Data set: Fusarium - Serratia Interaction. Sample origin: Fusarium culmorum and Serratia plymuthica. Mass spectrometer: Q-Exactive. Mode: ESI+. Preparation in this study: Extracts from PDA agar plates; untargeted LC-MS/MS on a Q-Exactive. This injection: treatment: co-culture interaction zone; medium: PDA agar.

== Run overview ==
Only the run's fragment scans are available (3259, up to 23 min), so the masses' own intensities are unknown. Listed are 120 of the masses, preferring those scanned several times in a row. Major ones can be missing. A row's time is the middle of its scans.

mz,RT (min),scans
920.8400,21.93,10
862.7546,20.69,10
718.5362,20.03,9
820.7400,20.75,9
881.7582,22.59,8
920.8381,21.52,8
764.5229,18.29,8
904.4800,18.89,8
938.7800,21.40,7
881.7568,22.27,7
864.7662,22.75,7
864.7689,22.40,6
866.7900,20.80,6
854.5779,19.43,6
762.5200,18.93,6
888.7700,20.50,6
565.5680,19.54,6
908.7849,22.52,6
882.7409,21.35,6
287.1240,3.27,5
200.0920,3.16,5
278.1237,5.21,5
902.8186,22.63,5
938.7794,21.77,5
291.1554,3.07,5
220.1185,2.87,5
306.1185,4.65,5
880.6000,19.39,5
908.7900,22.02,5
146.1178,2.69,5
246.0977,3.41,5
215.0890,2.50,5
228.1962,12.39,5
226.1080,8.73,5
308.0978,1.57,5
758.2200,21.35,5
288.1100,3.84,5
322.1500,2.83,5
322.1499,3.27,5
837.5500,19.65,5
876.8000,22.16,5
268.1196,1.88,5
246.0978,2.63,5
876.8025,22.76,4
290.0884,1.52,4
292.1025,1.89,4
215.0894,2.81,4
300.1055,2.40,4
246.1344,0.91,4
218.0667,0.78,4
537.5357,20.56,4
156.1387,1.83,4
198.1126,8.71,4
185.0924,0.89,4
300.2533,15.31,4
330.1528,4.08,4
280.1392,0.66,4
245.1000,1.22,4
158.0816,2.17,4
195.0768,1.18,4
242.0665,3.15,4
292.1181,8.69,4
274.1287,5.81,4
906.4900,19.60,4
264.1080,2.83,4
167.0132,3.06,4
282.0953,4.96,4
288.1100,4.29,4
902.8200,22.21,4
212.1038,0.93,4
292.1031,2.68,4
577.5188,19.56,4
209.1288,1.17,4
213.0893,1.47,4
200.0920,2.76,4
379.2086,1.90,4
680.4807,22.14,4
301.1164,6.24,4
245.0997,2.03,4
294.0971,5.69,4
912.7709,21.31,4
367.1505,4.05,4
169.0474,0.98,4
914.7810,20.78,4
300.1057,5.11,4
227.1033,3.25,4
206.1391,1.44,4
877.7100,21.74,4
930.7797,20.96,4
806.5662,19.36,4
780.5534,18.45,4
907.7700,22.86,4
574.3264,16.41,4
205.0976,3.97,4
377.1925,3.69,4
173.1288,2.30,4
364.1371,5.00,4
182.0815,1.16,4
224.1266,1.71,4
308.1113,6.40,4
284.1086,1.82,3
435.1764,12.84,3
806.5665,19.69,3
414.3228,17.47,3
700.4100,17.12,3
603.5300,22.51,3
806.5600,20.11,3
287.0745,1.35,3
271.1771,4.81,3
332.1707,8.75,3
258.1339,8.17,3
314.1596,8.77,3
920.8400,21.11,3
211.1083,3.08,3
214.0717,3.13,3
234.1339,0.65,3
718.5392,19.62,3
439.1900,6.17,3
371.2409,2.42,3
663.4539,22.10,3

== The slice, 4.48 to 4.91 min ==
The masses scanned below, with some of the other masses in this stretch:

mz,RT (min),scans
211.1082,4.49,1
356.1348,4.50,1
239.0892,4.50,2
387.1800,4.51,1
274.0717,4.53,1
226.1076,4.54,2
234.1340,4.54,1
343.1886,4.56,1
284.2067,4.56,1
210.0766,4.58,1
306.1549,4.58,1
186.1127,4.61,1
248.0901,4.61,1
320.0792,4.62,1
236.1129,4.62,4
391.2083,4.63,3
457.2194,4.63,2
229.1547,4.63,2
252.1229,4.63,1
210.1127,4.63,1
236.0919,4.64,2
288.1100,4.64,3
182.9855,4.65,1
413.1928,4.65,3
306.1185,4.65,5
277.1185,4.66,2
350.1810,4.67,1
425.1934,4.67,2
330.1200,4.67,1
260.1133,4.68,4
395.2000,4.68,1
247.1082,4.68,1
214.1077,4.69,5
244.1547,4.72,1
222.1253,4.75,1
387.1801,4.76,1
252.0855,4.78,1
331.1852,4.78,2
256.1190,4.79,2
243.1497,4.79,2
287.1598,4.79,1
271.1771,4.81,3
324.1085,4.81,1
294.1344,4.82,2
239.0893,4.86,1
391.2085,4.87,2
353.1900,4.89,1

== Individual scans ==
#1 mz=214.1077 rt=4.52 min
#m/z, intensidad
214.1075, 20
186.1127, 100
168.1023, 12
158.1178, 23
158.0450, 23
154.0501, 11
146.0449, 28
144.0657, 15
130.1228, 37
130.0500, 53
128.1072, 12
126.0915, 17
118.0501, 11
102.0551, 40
Composition C10H16NO4+; not identified further. Confidence 0.99.
Assigned peaks:
  102.0551 C4H8NO2+ (loss of C6H8O2)
  118.0501 C4H8NO3+ (loss of C6H8O)
  126.0915 C7H12NO+ (loss of C3H4O3)
  128.1072 C7H14NO+ (loss of C3H2O3)
  130.0500 C5H8NO3+ (loss of C5H8O)
  130.1228 C7H16NO+ (loss of C3O3)
  144.0657 C6H10NO3+ (loss of C4H6O)
  146.0449 C5H8NO4+ (loss of C5H8)
  154.0501 C7H8NO3+ (loss of C3H8O)
  158.0450 C6H8NO4+ (loss of C4H8)
  158.1178 C8H16NO2+ (loss of C2O2)
  168.1023 C9H14NO2+ (loss of CH2O2)
  186.1127 C9H16NO3+ (loss of CO)
  214.1075 precursor

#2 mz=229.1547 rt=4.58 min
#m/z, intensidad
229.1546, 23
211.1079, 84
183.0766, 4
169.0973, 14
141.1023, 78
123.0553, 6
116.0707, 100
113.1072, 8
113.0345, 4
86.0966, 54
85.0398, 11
[M+H]+ of C11H20N2O3; a weak lead is 1-[(2S)-2-aminohexanoyl]pyrrolidine-2-carboxylic acid, CCCCC(N)C(=O)N1CCCC1C(=O)O or something close to it. Confidence 0.50. Class: Carboxylic acids and derivatives.
Assigned peaks:
  85.0398 C3H5N2O+ (loss of C8H16O2)
  86.0966 C5H12N+ (loss of C6H9NO3)
  113.0345 C4H5N2O2+ (loss of C7H16O)
  113.1072 C6H13N2+ (loss of C5H8O3)
  116.0707 C5H10NO2+ (loss of C6H11NO)
  123.0553 C6H7N2O+
  141.1023 C7H13N2O+ (loss of C4H8O2)
  169.0973 C8H13N2O2+ (loss of C3H8O)
  229.1546 precursor

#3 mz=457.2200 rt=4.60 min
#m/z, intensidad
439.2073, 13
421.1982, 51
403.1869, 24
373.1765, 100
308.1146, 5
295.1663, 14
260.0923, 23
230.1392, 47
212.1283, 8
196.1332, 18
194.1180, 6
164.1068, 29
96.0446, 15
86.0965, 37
C21H33N2O9+; most likely C21H32N2O9 as [M+H]+. No structure assigned. Confidence 0.81. Class: Carboxylic acids and derivatives.
Assigned peaks:
  86.0965 C5H12N+
  96.0446 C5H6NO+
  164.1068 C10H14NO+
  194.1180 C11H16NO2+
  196.1332 C11H18NO2+
  212.1283 C11H18NO3+
  230.1392 C11H20NO4+
  295.1663 C15H23N2O4+ (loss of C6H10O5)
  308.1146 C15H18NO6+ (loss of C6H15NO3)
  373.1765 C20H25N2O5+
  403.1869 C21H27N2O6+ (loss of 3 H2O)
  421.1982 C21H29N2O7+ (loss of 2 H2O)
  439.2073 C21H31N2O8+ (loss of H2O)
Chance of each structure for C21H32N2O9 [M+H]+:
  CCC(C)C(NC1(CO)OCC(O)C(O)C1O)C(=O)NC(Cc1ccc(O)cc1)C(=O)O (9%)
  CC(C)CC(NCC(=O)C(O)C(O)C(O)CO)C(=O)NC(Cc1ccc(O)cc1)C(=O)O (in silico) (6%)
  CCC(C)C(NCC(=O)C(O)C(O)C(O)CO)C(=O)NC(Cc1ccc(O)cc1)C(=O)O (in silico) (4%)
  CCC(C)C(NCC1(O)OCC(O)C(O)C1O)C(=O)NC(Cc1ccc(O)cc1)C(=O)O (in silico) (4%)
  none of these (77%)

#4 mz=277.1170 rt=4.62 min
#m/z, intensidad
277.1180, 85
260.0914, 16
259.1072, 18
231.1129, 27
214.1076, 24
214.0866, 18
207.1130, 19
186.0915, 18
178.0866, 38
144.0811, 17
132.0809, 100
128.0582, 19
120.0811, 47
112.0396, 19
Best ion formula, uncertain: C14H17N2O4+. A better scan would help confirm this. Confidence 0.72.
Assigned peaks:
  112.0396 C5H6NO2+ (loss of C9H11NO2)
  120.0811 C8H10N+ (loss of C6H7NO4)
  132.0809 C9H10N+ (loss of C5H7NO4)
  144.0811 C10H10N+ (loss of C4H7NO4)
  178.0866 C10H12NO2+ (loss of C4H5NO2)
  186.0915 C12H12NO+ (loss of C2H5NO3)
  207.1130 C11H15N2O2+ (loss of C3H2O2)
  214.0866 C13H12NO2+ (loss of CH5NO2)
  231.1129 C13H15N2O2+ (loss of CH2O2)
  259.1072 C14H15N2O3+ (loss of H2O)
  260.0914 C14H14NO4+ (loss of NH3)
  277.1180 precursor

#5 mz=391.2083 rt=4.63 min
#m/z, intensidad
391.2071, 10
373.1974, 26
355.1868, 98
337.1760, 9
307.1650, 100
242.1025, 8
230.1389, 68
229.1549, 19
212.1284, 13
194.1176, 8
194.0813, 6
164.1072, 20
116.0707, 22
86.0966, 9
C17H31N2O8+; most likely C17H30N2O8 as [M+H]+. No structure assigned. Confidence 0.99. Class: Carboxylic acids and derivatives.
Assigned peaks:
  86.0966 C5H12N+
  116.0707 C5H10NO2+
  164.1072 C10H14NO+
  194.0813 C10H12NO3+
  194.1176 C11H16NO2+ (loss of C6H15NO6)
  212.1284 C11H18NO3+ (loss of C6H13NO5)
  229.1549 C11H21N2O3+ (loss of C6H10O5)
  230.1389 C11H20NO4+ (loss of C6H11NO4)
  242.1025 C11H16NO5+ (loss of C6H15NO3)
  307.1650 C16H23N2O4+
  337.1760 C17H25N2O5+ (loss of 3 H2O)
  355.1868 C17H27N2O6+ (loss of 2 H2O)
  373.1974 C17H29N2O7+ (loss of H2O)
  391.2071 precursor
Chance of each structure for C17H30N2O8 [M+H]+:
  CC(C)CC(NCC(=O)C(O)C(O)C(O)CO)C(=O)N1CCCC1C(=O)O (in silico) (15%)
  none of these (85%)

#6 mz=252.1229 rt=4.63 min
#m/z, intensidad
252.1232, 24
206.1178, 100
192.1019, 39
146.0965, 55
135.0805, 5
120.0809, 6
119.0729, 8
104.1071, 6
C13H18NO4+; most likely C13H17NO4 as [M+H]+. No structure assigned. Confidence 1.00. Class: Carboxylic acids and derivatives.
Assigned peaks:
  104.1071 C5H14NO+ (loss of C8H4O3)
  120.0809 C8H10N+ (loss of C5H8O4)
  135.0805 C9H11O+ (loss of C4H7NO3)
  146.0965 C10H12N+ (loss of C3H6O4)
  192.1019 C11H14NO2+ (loss of C2H4O2)
  206.1178 C12H16NO2+ (loss of CH2O2)
  252.1232 precursor
Chance of each structure for C13H17NO4 [M+H]+:
  COC(=O)C(C)NC(Cc1ccccc1)C(=O)O (in silico) (10%)
  1-methyl hydrogen 3-phenyl-2(s),2'(s)-iminodipropionate, COC(=O)C(Cc1ccccc1)NC(C)C(=O)O (8%)
  CC(CC(=O)O)NC(Cc1ccccc1)C(=O)O (in silico) (4%)
  none of these (78%)

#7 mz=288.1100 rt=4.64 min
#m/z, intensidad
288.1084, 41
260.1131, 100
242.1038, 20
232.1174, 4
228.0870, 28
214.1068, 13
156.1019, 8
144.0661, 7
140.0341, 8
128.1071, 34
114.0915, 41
Best ion formula, uncertain: C12H18NO7+. Confidence 0.79.
Assigned peaks:
  114.0915 C6H12NO+ (loss of C6H6O6)
  128.1071 C7H14NO+ (loss of C5H4O6)
  140.0341 C6H6NO3+ (loss of C6H12O4)
  144.0661 C6H10NO3+ (loss of C6H8O4)
  156.1019 C8H14NO2+ (loss of C4H4O5)
  214.1068 C10H16NO4+ (loss of C2H2O3)
  228.0870 C10H14NO5+ (loss of C2H4O2)
  232.1174 C10H18NO5+ (loss of C2O2)
  242.1038 C11H16NO5+ (loss of CH2O2)
  260.1131 C11H18NO6+ (loss of CO)
  288.1084 precursor

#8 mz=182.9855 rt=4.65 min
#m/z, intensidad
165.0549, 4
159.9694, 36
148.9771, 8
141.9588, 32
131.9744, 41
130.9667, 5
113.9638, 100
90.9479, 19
Probably not a sample metabolite as such: iron adduct ion, FeC5H7N2O2+. Confidence 0.91.

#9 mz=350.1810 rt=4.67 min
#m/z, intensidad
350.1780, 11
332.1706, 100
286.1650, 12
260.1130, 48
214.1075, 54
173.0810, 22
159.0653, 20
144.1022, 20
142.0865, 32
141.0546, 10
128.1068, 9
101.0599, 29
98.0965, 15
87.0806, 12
C15H28NO8+; most likely C15H27NO8 as [M+H]+. No structure assigned. Confidence 0.93.
Assigned peaks:
  87.0806 C5H11O+
  98.0965 C6H12N+
  101.0599 C5H9O2+
  128.1068 C7H14NO+
  141.0546 C7H9O3+
  142.0865 C7H12NO2+
  144.1022 C7H14NO2+
  159.0653 C7H11O4+ (loss of C8H17NO4)
  173.0810 C8H13O4+ (loss of C7H15NO4)
  214.1075 C10H16NO4+ (loss of C5H12O4)
  260.1130 C11H18NO6+ (loss of C4H10O2)
  286.1650 C14H24NO5+ (loss of CH2O2 + H2O)
  332.1706 C15H26NO7+ (loss of H2O)
  350.1780 precursor

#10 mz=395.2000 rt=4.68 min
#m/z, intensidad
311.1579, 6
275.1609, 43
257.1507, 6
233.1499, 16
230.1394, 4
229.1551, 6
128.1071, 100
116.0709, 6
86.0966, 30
Low-mass fragments fit 116.0709 C5H10NO2+, 86.0966 C5H12N+. Commonly read as 86.0966 (leucine or isoleucine immonium), though other structures fit.

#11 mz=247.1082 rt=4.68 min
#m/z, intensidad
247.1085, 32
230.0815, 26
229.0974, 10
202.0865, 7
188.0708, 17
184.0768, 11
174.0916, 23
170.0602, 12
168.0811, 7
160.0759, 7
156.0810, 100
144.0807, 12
C13H15N2O3+; most likely C13H14N2O3 as [M+H]+. No structure assigned. Confidence 0.94.
Assigned peaks:
  144.0807 C10H10N+ (loss of C3H5NO3)
  156.0810 C11H10N+ (loss of C2H5NO3)
  160.0759 C10H10NO+ (loss of C3H5NO2)
  168.0811 C12H10N+ (loss of CH5NO3)
  170.0602 C11H8NO+ (loss of C2H7NO2)
  174.0916 C11H12NO+ (loss of C2H3NO2)
  184.0768 C12H10NO+ (loss of CH5NO2)
  188.0708 C11H10NO2+ (loss of C2H5NO)
  202.0865 C12H12NO2+ (loss of CH3NO)
  229.0974 C13H13N2O2+ (loss of H2O)
  230.0815 C13H12NO3+ (loss of NH3)
  247.1085 precursor
Chance of each structure for C13H14N2O3 [M+H]+:
  O=C(O)C1Cc2c([nH]c3ccccc23)C(CO)N1 (43%)
  2-amino-5-(1H-indol-3-yl)-4-oxopentanoic acid, NC(CC(=O)Cc1c[nH]c2ccccc12)C(=O)O (4%)
  none of these (53%)

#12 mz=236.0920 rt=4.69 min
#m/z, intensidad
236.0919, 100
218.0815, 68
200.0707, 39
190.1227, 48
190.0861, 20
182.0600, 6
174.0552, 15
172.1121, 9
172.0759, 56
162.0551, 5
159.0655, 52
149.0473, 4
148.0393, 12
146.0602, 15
C12H14NO4+; most likely C12H13NO4 as [M+H]+. No structure assigned. Confidence 0.75.
Assigned peaks:
  146.0602 C9H8NO+ (loss of C3H6O3)
  148.0393 C8H6NO2+ (loss of C4H8O2)
  159.0655 C7H11O4+ (loss of C5H3N)
  162.0551 C9H8NO2+ (loss of C3H6O2)
  172.0759 C11H10NO+ (loss of CH2O2 + H2O)
  174.0552 C10H8NO2+ (loss of C2H6O2)
  182.0600 C12H8NO+ (loss of 3 H2O)
  190.0861 C11H12NO2+ (loss of CH2O2)
  200.0707 C12H10NO2+ (loss of 2 H2O)
  218.0815 C12H12NO3+ (loss of H2O)
  236.0919 precursor

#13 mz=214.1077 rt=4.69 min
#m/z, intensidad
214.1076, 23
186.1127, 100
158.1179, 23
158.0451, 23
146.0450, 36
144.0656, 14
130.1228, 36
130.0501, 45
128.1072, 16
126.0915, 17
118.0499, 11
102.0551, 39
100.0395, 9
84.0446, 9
Composition C10H16NO4+; not identified further. Confidence 0.99.
Assigned peaks:
  84.0446 C4H6NO+ (loss of C6H10O3)
  100.0395 C4H6NO2+ (loss of C6H10O2)
  102.0551 C4H8NO2+ (loss of C6H8O2)
  118.0499 C4H8NO3+ (loss of C6H8O)
  126.0915 C7H12NO+ (loss of C3H4O3)
  128.1072 C7H14NO+ (loss of C3H2O3)
  130.0501 C5H8NO3+ (loss of C5H8O)
  130.1228 C7H16NO+ (loss of C3O3)
  144.0656 C6H10NO3+ (loss of C4H6O)
  146.0450 C5H8NO4+ (loss of C5H8)
  158.0451 C6H8NO4+ (loss of C4H8)
  158.1179 C8H16NO2+ (loss of C2O2)
  186.1127 C9H16NO3+ (loss of CO)
  214.1076 precursor

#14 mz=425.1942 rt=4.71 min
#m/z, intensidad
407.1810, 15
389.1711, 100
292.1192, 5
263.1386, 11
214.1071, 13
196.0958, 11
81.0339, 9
C20H29N2O8+; most likely C20H28N2O8 as [M+H]+. No structure assigned. Confidence 0.97. Class: Carboxylic acids and derivatives.
Assigned peaks:
  81.0339 C5H5O+
  196.0958 C10H14NO3+
  214.1071 C10H16NO4+
  263.1386 C14H19N2O3+ (loss of C6H10O5)
  292.1192 C15H18NO5+ (loss of C5H11NO3)
  389.1711 C20H25N2O6+ (loss of 2 H2O)
  407.1810 C20H27N2O7+ (loss of H2O)
Chance of each structure for C20H28N2O8 [M+H]+:
  O=C(O)C(Cc1ccccc1)NC(=O)C1CCCN1CC(=O)C(O)C(O)C(O)CO (in silico) (10%)
  O=C(O)C(Cc1ccccc1)NC(=O)C1CCCN1CC1(O)OC(CO)C(O)C1O (in silico) (9%)
  none of these (81%)

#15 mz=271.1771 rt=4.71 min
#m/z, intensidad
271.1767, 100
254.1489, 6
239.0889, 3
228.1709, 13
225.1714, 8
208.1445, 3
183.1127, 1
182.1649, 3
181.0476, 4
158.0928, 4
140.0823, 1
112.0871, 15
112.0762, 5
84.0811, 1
C12H23N4O3+; most likely C12H22N4O3 as [M+H]+. No structure assigned. Confidence 0.84. Class: Carboxylic acids and derivatives.
Assigned peaks:
  84.0811 C5H10N+ (loss of C7H13N3O3)
  112.0762 C6H10NO+ (loss of C6H13N3O2)
  112.0871 C5H10N3+ (loss of C7H13NO3)
  140.0823 C6H10N3O+ (loss of C6H13NO2)
  158.0928 C6H12N3O2+ (loss of C6H11NO)
  182.1649 C10H20N3+ (loss of C2H3NO3)
  183.1127 C9H15N2O2+ (loss of C3H8N2O)
  208.1445 C11H18N3O+ (loss of CH5NO2)
  225.1714 C11H21N4O+ (loss of CH2O2)
  228.1709 C11H22N3O2+ (loss of HNCO)
  254.1489 C12H20N3O3+ (loss of NH3)
  271.1767 precursor

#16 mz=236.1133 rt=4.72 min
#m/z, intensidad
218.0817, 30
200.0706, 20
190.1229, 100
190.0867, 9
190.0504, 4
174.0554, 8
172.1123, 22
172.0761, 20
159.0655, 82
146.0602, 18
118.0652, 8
Best ion formula, uncertain: C9H18NO6+. A better scan would help confirm this. Much of the strong signal is not assigned to this ion.

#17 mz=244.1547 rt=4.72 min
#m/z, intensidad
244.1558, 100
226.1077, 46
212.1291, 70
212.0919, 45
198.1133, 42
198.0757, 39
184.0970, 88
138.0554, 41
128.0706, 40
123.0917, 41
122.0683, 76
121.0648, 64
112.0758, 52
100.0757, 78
Best ion formula, uncertain: C12H22NO4+. Confidence 0.59.
Assigned peaks:
  100.0757 C5H10NO+ (loss of C7H12O3)
  112.0758 C6H10NO+ (loss of C6H12O3)
  121.0648 C8H9O+
  128.0706 C6H10NO2+ (loss of C6H12O2)
  184.0970 C9H14NO3+ (loss of C3H8O)
  198.1133 C10H16NO3+ (loss of C2H6O)
  212.1291 C11H18NO3+ (loss of CH4O)
  244.1558 precursor

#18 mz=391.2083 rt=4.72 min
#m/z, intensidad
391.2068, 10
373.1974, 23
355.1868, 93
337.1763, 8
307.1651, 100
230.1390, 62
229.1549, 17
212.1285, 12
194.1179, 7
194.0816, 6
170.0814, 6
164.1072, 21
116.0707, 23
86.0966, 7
C17H31N2O8+; most likely C17H30N2O8 as [M+H]+. No structure assigned. Confidence 0.99. Class: Carboxylic acids and derivatives.
Assigned peaks:
  86.0966 C5H12N+
  116.0707 C5H10NO2+
  164.1072 C10H14NO+
  170.0814 C8H12NO3+
  194.0816 C10H12NO3+
  194.1179 C11H16NO2+ (loss of C6H15NO6)
  212.1285 C11H18NO3+ (loss of C6H13NO5)
  229.1549 C11H21N2O3+ (loss of C6H10O5)
  230.1390 C11H20NO4+ (loss of C6H11NO4)
  307.1651 C16H23N2O4+
  337.1763 C17H25N2O5+ (loss of 3 H2O)
  355.1868 C17H27N2O6+ (loss of 2 H2O)
  373.1974 C17H29N2O7+ (loss of H2O)
  391.2068 precursor
Chance of each structure for C17H30N2O8 [M+H]+:
  CC(C)CC(NCC(=O)C(O)C(O)C(O)CO)C(=O)N1CCCC1C(=O)O (in silico) (15%)
  none of these (85%)

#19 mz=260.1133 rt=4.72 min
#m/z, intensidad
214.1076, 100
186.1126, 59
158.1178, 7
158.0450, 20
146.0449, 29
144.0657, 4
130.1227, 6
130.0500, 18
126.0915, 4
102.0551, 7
Composition C11H18NO6+; not identified further. Confidence 1.00. Class: Carboxylic acids and derivatives.
Assigned peaks:
  102.0551 C4H8NO2+ (loss of C7H10O4)
  126.0915 C7H12NO+ (loss of C4H6O5)
  130.0500 C5H8NO3+ (loss of C6H10O3)
  130.1227 C7H16NO+ (loss of C4H2O5)
  144.0657 C6H10NO3+ (loss of C5H8O3)
  146.0449 C5H8NO4+ (loss of C6H10O2)
  158.0450 C6H8NO4+ (loss of C5H10O2)
  158.1178 C8H16NO2+ (loss of C3H2O4)
  186.1126 C9H16NO3+ (loss of C2H2O3)
  214.1076 C10H16NO4+ (loss of CH2O2)

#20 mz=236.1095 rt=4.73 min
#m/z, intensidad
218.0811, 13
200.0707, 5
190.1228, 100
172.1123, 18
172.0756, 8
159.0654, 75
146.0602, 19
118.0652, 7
Low-mass fragments fit 172.1123 C12H14N+, 118.0652 C8H8N+.

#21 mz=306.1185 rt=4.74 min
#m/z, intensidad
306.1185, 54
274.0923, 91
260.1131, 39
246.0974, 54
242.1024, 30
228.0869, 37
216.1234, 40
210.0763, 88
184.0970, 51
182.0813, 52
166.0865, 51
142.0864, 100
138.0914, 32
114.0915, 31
Composition C12H20NO8+; not identified further. Confidence 1.00. Class: Carboxylic acids and derivatives.
Assigned peaks:
  114.0915 C6H12NO+ (loss of C6H8O7)
  138.0914 C8H12NO+ (loss of C4H8O7)
  142.0864 C7H12NO2+ (loss of C5H8O6)
  166.0865 C9H12NO2+ (loss of C3H8O6)
  182.0813 C9H12NO3+ (loss of C3H8O5)
  184.0970 C9H14NO3+ (loss of C3H6O5)
  210.0763 C10H12NO4+
  216.1234 C10H18NO4+ (loss of C2H2O4)
  228.0869 C10H14NO5+ (loss of C2H6O3)
  242.1024 C11H16NO5+ (loss of CH2O2 + H2O)
  246.0974 C10H16NO6+ (loss of C2H4O2)
  260.1131 C11H18NO6+ (loss of CH2O2)
  274.0923 C11H16NO7+ (loss of CH4O)
  306.1185 precursor

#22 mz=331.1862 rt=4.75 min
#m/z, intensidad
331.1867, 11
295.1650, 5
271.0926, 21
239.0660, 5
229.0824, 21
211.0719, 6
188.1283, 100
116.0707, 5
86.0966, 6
Best ion formula, uncertain: C15H27N2O6+. Confidence 0.90. Class: Carboxylic acids and derivatives. A better scan would help confirm this.
Assigned peaks:
  86.0966 C5H12N+
  116.0707 C5H10NO2+
  188.1283 C9H18NO3+ (loss of C6H9NO3)
  229.0824 C9H13N2O5+ (loss of C6H14O)
  295.1650 C15H23N2O4+ (loss of 2 H2O)
  331.1867 precursor

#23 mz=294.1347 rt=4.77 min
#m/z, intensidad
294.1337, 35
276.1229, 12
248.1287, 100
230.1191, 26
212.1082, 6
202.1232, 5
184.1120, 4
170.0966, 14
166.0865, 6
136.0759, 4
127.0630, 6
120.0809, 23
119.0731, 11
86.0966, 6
C15H20NO5+; most likely C15H19NO5 as [M+H]+. No structure assigned. Confidence 0.95. Class: Carboxylic acids and derivatives.
Assigned peaks:
  86.0966 C5H12N+
  119.0731 C8H9N+•
  120.0809 C8H10N+ (loss of C7H10O5)
  136.0759 C8H10NO+ (loss of C7H10O4)
  166.0865 C9H12NO2+ (loss of C6H8O3)
  170.0966 C12H12N+ (loss of C3H8O5)
  184.1120 C13H14N+ (loss of C2H6O5)
  202.1232 C13H16NO+ (loss of C2H4O4)
  212.1082 C14H14NO+
  230.1191 C14H16NO2+ (loss of CH2O2 + H2O)
  248.1287 C14H18NO3+ (loss of CH2O2)
  276.1229 C15H18NO4+ (loss of H2O)
  294.1337 precursor

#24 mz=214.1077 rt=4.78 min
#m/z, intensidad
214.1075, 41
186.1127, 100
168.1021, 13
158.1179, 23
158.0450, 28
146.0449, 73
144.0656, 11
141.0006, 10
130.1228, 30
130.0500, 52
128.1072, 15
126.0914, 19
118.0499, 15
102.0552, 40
Composition C10H16NO4+; not identified further. Confidence 0.99.
Assigned peaks:
  102.0552 C4H8NO2+ (loss of C6H8O2)
  118.0499 C4H8NO3+ (loss of C6H8O)
  126.0914 C7H12NO+ (loss of C3H4O3)
  128.1072 C7H14NO+ (loss of C3H2O3)
  130.0500 C5H8NO3+ (loss of C5H8O)
  130.1228 C7H16NO+ (loss of C3O3)
  144.0656 C6H10NO3+ (loss of C4H6O)
  146.0449 C5H8NO4+ (loss of C5H8)
  158.0450 C6H8NO4+ (loss of C4H8)
  158.1179 C8H16NO2+ (loss of C2O2)
  168.1021 C9H14NO2+ (loss of CH2O2)
  186.1127 C9H16NO3+ (loss of CO)
  214.1075 precursor

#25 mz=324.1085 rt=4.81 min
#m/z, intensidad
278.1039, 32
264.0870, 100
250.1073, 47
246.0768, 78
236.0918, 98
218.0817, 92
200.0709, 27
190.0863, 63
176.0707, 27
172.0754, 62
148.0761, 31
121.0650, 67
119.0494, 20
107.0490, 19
C15H18NO7+; most likely C15H17NO7 as [M+H]+. No structure assigned. Confidence 0.85. Class: Carboxylic acids and derivatives.
Assigned peaks:
  107.0490 C7H7O+
  119.0494 C8H7O+
  121.0650 C8H9O+
  148.0761 C9H10NO+ (loss of C6H8O6)
  172.0754 C11H10NO+ (loss of C4H8O6)
  176.0707 C10H10NO2+ (loss of C5H8O5)
  190.0863 C11H12NO2+ (loss of C4H6O5)
  200.0709 C12H10NO2+ (loss of C3H8O5)
  218.0817 C12H12NO3+ (loss of C3H6O4)
  236.0918 C12H14NO4+ (loss of C3H4O3)
  246.0768 C13H12NO4+ (loss of C2H6O3)
  250.1073 C13H16NO4+ (loss of C2H2O3)
  264.0870 C13H14NO5+ (loss of C2H4O2)
  278.1039 C14H16NO5+ (loss of CH2O2)

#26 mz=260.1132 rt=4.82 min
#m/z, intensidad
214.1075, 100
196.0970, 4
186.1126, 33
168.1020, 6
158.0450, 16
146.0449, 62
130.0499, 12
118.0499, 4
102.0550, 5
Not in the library, but it fragments like a known compound (CC(NC(CC(=O)O)C(=O)O)C(=O)O) offset by +54.0470 = +C4H6. That gives C11H17NO6 ([M+H]+). Treat the relationship as a lead only.
Assigned peaks:
  118.0499 C4H8NO3+ (loss of C7H10O3)
  146.0449 C5H8NO4+ (loss of C6H10O2)
  168.1020 C9H14NO2+ (loss of C2H4O4)
  186.1126 C9H16NO3+ (loss of C2H2O3)
  196.0970 C10H14NO3+ (loss of CH2O2 + H2O)
  214.1075 C10H16NO4+ (loss of CH2O2)

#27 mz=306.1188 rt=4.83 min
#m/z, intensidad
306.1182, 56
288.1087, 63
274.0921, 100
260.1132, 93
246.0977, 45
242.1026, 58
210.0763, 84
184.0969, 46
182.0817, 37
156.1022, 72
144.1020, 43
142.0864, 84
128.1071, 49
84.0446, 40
Composition C12H20NO8+; not identified further. Confidence 1.00. Class: Carboxylic acids and derivatives.
Assigned peaks:
  84.0446 C4H6NO+
  128.1071 C7H14NO+ (loss of C5H6O7)
  142.0864 C7H12NO2+ (loss of C5H8O6)
  144.1020 C7H14NO2+ (loss of C5H6O6)
  156.1022 C8H14NO2+ (loss of C4H6O6)
  182.0817 C9H12NO3+ (loss of C3H8O5)
  184.0969 C9H14NO3+ (loss of C3H6O5)
  210.0763 C10H12NO4+
  242.1026 C11H16NO5+ (loss of CH2O2 + H2O)
  246.0977 C10H16NO6+ (loss of C2H4O2)
  260.1132 C11H18NO6+ (loss of CH2O2)
  274.0921 C11H16NO7+ (loss of CH4O)
  288.1087 C12H18NO7+ (loss of H2O)
  306.1182 precursor

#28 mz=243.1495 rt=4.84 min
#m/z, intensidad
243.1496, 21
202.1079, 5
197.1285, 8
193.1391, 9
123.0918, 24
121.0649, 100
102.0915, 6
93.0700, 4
C15H19N2O+; most likely C15H18N2O as [M+H]+. No structure assigned. Confidence 0.71.
Assigned peaks:
  93.0700 C7H9+ (loss of C8H10N2O)
  102.0915 C5H12NO+ (loss of C10H7N)
  121.0649 C8H9O+ (loss of C7H10N2)
  123.0918 C7H11N2+ (loss of C8H8O)
  243.1496 precursor

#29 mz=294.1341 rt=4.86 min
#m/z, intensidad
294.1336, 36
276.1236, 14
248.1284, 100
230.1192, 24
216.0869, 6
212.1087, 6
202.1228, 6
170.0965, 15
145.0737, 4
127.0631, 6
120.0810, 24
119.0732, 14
C15H20NO5+; most likely C15H19NO5 as [M+H]+. No structure assigned. Confidence 0.96. Class: Carboxylic acids and derivatives.
Assigned peaks:
  119.0732 C8H9N+•
  120.0810 C8H10N+ (loss of C7H10O5)
  170.0965 C12H12N+ (loss of C3H8O5)
  202.1228 C13H16NO+ (loss of C2H4O4)
  216.0869 C9H14NO5+ (loss of C6H6)
  230.1192 C14H16NO2+ (loss of CH2O2 + H2O)
  248.1284 C14H18NO3+ (loss of CH2O2)
  276.1236 C15H18NO4+ (loss of H2O)
  294.1336 precursor

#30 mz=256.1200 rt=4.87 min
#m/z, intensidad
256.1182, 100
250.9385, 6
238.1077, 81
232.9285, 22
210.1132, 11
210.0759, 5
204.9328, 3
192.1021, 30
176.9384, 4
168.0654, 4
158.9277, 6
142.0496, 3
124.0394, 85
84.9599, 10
C12H18NO5+; most likely C12H17NO5 as [M+H]+. No structure assigned. Confidence 0.74.
Assigned peaks:
  124.0394 C6H6NO2+ (loss of C6H12O3)
  142.0496 C6H8NO3+ (loss of C6H10O2)
  168.0654 C8H10NO3+ (loss of C4H8O2)
  192.1021 C11H14NO2+ (loss of CH2O2 + H2O)
  210.0759 C10H12NO4+ (loss of C2H6O)
  210.1132 C11H16NO3+ (loss of CH2O2)
  238.1077 C12H16NO4+ (loss of H2O)
  256.1182 precursor

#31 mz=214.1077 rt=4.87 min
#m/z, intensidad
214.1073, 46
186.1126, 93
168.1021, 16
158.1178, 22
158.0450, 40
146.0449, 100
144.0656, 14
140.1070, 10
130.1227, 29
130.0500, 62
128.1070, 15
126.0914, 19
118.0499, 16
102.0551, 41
Composition C10H16NO4+; not identified further. Confidence 0.99.
Assigned peaks:
  102.0551 C4H8NO2+ (loss of C6H8O2)
  118.0499 C4H8NO3+ (loss of C6H8O)
  126.0914 C7H12NO+ (loss of C3H4O3)
  128.1070 C7H14NO+ (loss of C3H2O3)
  130.0500 C5H8NO3+ (loss of C5H8O)
  130.1227 C7H16NO+ (loss of C3O3)
  140.1070 C8H14NO+ (loss of C2H2O3)
  144.0656 C6H10NO3+ (loss of C4H6O)
  146.0449 C5H8NO4+ (loss of C5H8)
  158.0450 C6H8NO4+ (loss of C4H8)
  158.1178 C8H16NO2+ (loss of C2O2)
  168.1021 C9H14NO2+ (loss of CH2O2)
  186.1126 C9H16NO3+ (loss of CO)
  214.1073 precursor

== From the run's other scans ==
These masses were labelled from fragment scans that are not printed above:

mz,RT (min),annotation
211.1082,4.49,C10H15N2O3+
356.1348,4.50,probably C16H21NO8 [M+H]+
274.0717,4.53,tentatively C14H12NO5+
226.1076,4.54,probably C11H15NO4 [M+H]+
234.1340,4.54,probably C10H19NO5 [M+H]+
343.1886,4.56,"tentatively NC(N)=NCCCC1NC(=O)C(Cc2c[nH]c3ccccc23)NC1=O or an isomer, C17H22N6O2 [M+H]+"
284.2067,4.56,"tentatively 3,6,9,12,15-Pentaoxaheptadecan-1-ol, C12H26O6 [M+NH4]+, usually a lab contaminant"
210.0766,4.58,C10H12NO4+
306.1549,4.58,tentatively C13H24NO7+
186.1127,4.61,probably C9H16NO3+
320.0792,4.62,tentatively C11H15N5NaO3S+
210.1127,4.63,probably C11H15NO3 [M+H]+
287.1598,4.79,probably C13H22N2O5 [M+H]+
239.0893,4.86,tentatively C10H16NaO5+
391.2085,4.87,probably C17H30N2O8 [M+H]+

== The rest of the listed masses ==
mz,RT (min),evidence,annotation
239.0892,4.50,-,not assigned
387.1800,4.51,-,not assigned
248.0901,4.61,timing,probably [M+Na]+ of the molecule that gives 226.1076 (C11H15NO4)
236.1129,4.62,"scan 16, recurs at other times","tentatively C9H18NO6+ (the spectrum may be mixed) (perhaps background, or a peak's tail)"
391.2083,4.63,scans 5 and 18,probably C17H30N2O8 [M+H]+
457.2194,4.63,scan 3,probably C21H32N2O9 [M+H]+
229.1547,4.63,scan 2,"tentatively 1-[(2S)-2-aminohexanoyl]pyrrolidine-2-carboxylic acid or an isomer, C11H20N2O3 [M+H]+"
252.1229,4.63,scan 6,probably C13H17NO4 [M+H]+
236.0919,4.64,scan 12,probably C12H13NO4 [M+H]+
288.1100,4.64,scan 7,tentatively C12H18NO7+
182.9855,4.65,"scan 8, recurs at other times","probably an iron adduct ion (perhaps background, or a peak's tail)"
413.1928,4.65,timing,probably [M+Na]+ of the molecule that gives 391.2083 (C17H30N2O8)
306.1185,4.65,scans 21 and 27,C12H20NO8+
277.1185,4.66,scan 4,tentatively C14H17N2O4+
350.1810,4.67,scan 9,probably C15H27NO8 [M+H]+
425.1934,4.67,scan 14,probably C20H28N2O8 [M+H]+
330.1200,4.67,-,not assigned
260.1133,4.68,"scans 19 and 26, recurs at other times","probably C11H17NO6 [M+H]+ (perhaps background, or a peak's tail)"
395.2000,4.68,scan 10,not assigned
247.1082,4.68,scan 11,probably C13H14N2O3 [M+H]+
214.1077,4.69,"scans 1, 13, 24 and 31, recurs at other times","C10H16NO4+ (perhaps background, or a peak's tail)"
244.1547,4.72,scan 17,tentatively C12H22NO4+
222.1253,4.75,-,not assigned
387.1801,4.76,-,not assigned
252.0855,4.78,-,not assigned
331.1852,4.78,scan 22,tentatively C15H27N2O6+
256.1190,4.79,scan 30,probably C12H17NO5 [M+H]+
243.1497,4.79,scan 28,probably C15H18N2O [M+H]+
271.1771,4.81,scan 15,probably C12H22N4O3 [M+H]+
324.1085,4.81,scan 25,probably C15H17NO7 [M+H]+
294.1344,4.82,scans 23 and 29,probably C15H19NO5 [M+H]+
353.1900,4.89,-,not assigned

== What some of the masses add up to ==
- At 4.54 min, 2 masses probably come from one molecule, C11H15NO4: 226.1076 [M+H]+ and 248.0901 [M+Na]+.
- At 4.63 min, 2 masses probably come from one molecule, C17H30N2O8: 391.2083 [M+H]+ and 413.1928 [M+Na]+.